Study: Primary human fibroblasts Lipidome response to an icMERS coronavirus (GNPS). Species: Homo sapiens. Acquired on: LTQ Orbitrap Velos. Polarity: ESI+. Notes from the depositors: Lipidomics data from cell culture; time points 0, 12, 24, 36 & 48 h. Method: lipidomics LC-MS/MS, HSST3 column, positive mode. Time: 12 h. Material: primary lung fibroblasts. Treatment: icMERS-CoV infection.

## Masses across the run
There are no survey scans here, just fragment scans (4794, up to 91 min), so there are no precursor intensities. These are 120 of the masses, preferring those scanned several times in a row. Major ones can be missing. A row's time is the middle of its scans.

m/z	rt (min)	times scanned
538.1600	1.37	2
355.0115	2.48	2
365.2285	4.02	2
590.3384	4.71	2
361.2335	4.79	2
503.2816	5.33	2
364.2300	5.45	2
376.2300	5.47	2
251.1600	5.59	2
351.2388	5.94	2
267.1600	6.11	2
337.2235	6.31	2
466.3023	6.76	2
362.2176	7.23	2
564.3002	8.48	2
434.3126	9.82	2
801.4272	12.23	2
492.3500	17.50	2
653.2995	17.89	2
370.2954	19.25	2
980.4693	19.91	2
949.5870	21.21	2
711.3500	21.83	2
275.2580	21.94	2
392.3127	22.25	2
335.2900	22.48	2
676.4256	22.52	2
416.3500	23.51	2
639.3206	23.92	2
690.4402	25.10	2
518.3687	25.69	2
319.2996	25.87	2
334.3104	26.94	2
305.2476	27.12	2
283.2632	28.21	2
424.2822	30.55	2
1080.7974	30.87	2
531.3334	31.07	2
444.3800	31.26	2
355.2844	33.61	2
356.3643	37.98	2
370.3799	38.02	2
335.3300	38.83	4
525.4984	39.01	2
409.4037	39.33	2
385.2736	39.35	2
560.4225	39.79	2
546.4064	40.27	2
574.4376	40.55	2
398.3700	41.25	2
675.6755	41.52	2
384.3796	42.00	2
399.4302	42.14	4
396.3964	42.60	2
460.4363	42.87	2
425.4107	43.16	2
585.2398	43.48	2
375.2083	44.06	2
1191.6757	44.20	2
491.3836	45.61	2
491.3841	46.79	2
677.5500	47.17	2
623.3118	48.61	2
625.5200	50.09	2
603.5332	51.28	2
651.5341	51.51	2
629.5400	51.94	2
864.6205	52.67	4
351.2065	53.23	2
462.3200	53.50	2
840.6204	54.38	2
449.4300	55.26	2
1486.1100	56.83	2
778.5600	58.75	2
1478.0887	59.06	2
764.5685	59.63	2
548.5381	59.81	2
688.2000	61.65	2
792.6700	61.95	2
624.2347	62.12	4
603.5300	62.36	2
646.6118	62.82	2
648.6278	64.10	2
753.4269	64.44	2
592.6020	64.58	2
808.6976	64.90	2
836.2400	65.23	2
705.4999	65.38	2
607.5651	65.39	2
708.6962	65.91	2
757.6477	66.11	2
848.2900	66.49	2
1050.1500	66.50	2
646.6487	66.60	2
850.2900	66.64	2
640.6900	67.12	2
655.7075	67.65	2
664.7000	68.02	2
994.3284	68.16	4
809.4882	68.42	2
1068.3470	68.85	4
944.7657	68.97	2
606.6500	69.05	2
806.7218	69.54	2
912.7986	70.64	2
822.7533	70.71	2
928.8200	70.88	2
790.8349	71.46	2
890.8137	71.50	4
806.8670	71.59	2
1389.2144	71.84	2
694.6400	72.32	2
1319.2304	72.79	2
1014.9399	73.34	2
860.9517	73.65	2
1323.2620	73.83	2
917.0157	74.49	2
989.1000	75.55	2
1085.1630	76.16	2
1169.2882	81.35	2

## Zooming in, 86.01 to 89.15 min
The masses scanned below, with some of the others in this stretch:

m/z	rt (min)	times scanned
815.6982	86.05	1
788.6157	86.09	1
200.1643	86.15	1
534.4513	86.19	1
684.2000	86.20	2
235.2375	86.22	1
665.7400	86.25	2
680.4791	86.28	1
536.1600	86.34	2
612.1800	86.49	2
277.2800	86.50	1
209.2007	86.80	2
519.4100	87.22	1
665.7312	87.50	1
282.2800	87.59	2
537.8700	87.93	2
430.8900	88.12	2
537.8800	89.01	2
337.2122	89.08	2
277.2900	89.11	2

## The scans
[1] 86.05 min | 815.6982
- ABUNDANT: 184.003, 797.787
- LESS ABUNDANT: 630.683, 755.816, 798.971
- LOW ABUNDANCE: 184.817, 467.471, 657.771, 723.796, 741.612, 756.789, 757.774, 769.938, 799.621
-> Ion formula probably C47H96N2O6P+.

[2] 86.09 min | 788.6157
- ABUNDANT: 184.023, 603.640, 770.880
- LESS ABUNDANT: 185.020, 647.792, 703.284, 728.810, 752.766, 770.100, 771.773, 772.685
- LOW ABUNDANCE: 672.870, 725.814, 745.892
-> Tentatively the lipid PC 36:1 (C44H86NO8P, [M+H]+).
Annotated peaks:
- m/z 603.640 C42H83O+
- m/z 185.020 C4H10O6P+
- m/z 184.023 C7H6NO5+

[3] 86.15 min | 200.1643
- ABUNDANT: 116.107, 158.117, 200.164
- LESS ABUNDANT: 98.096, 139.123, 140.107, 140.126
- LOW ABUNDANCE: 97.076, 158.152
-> Likely formula C11H21NO2 ([M+H]+, ion C11H22NO2+).
Annotated peaks:
- m/z 200.164 C11H22NO2+ precursor
- m/z 158.117 C8H16NO2+ loss of C3H6
- m/z 140.107 C8H14NO+ loss of C3H8O
- m/z 116.107 C6H14NO+ loss of C5H8O
- m/z 98.096 C6H12N+

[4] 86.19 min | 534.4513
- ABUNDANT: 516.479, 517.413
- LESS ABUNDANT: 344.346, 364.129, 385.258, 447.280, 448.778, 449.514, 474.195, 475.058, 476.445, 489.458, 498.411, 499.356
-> Ion formula probably C33H60NO4+. A better scan would help confirm this.

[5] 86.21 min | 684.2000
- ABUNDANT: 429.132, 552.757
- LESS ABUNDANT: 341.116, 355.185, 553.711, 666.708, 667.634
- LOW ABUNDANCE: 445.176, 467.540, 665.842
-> Likely siloxane background ion. A better scan would help confirm this.

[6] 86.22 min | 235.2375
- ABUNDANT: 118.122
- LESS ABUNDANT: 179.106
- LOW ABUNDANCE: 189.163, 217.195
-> Ion formula probably C12H31N2O2+. The call may need more than this one scan.
Annotated peaks:
- m/z 118.122 C6H16NO+

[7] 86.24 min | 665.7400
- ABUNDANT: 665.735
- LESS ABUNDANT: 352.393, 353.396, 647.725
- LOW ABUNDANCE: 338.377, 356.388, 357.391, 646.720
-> Likely inorganic or metal-containing ion. A better scan would help confirm this.

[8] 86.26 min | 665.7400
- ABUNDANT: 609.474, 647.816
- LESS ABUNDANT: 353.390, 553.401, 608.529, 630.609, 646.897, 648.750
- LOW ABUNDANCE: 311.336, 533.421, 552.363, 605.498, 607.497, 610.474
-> Likely inorganic or metal-containing ion.

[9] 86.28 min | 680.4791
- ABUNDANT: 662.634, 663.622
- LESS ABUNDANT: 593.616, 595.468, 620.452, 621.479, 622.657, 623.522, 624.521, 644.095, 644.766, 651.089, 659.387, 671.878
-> Ion formula probably C42H67NO4P+. This ion alone may not settle the call.

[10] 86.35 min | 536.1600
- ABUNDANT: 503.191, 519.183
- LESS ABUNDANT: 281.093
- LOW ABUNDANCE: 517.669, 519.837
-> Likely siloxane background ion. A better scan would help confirm this.

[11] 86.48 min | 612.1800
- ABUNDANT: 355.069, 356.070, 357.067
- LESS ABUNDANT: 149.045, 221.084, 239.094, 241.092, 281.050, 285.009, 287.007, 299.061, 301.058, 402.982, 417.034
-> Likely siloxane background ion. A better scan would help confirm this.

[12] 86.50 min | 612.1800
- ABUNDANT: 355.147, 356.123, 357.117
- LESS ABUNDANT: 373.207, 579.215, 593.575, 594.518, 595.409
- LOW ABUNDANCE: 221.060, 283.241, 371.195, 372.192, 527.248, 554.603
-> Likely siloxane background ion. A better scan would help confirm this.

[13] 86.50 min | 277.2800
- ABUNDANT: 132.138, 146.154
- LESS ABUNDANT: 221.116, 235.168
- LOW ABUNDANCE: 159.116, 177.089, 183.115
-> Formula: undetermined. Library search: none.

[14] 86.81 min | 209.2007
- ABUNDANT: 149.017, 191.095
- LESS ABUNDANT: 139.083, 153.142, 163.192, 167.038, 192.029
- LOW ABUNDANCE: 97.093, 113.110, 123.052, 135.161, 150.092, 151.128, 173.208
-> Composition C13H25N2+; not identified further. A better scan would help confirm this. Much of the strong signal is not assigned to this ion.

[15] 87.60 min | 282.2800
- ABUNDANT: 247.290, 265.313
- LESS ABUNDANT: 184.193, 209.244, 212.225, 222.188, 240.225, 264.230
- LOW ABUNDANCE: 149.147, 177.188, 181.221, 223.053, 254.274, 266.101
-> Composition C18H36NO+; not identified further. A better scan would help confirm this. Much of the strong signal is not assigned to this ion.

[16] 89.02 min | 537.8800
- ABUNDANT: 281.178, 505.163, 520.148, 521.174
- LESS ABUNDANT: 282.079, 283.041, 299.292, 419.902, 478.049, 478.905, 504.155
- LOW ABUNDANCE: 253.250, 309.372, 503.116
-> Likely inorganic or metal-containing ion. A better scan would help confirm this.

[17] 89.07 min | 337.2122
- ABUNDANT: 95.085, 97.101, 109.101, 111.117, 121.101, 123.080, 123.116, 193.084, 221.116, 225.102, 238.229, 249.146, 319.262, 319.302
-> Small ions: 123.116 C9H15+, 121.101 C9H13+, 111.117 C8H15+, 109.101 C8H13+, 97.101 C7H13+, 95.085 C7H11+. Tentative formulas, best first: C18H29N2O4+, score 0.10. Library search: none.

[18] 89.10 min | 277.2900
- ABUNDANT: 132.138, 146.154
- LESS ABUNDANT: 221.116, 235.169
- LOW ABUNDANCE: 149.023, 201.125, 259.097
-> Formula: undetermined. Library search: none.

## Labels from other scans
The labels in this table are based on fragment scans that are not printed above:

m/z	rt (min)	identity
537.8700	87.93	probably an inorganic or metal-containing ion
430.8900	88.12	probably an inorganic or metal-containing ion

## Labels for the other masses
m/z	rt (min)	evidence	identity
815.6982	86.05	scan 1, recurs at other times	tentatively C47H96N2O6P+ (perhaps background, or a peak's tail)
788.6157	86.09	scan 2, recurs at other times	tentatively PC 36:1, C44H86NO8P [M+H]+ (perhaps background, or a peak's tail)
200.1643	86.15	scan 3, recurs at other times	probably C11H21NO2 [M+H]+ (perhaps background, or a peak's tail)
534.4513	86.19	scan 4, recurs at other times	tentatively C33H60NO4+ (perhaps background, or a peak's tail)
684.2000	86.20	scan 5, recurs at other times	probably a siloxane background ion (perhaps background, or a peak's tail)
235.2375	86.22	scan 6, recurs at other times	tentatively C12H31N2O2+ (perhaps background, or a peak's tail)
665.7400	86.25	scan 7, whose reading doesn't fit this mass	unassigned
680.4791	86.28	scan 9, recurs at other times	tentatively C42H67NO4P+ (perhaps background, or a peak's tail)
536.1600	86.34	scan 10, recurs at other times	probably a siloxane background ion (perhaps background, or a peak's tail)
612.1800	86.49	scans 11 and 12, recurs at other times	probably a siloxane background ion (perhaps background, or a peak's tail)
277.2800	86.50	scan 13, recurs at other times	unassigned (perhaps background, or a peak's tail)
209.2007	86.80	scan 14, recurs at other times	probably C13H25N2+ (the spectrum may be mixed) (perhaps background, or a peak's tail)
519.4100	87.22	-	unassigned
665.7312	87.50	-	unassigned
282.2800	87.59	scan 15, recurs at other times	probably C18H36NO+ (the spectrum may be mixed) (perhaps background, or a peak's tail)
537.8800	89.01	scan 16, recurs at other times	probably an inorganic or metal-containing ion (perhaps background, or a peak's tail)
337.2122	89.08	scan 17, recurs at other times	unassigned (perhaps background, or a peak's tail)
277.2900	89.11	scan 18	unassigned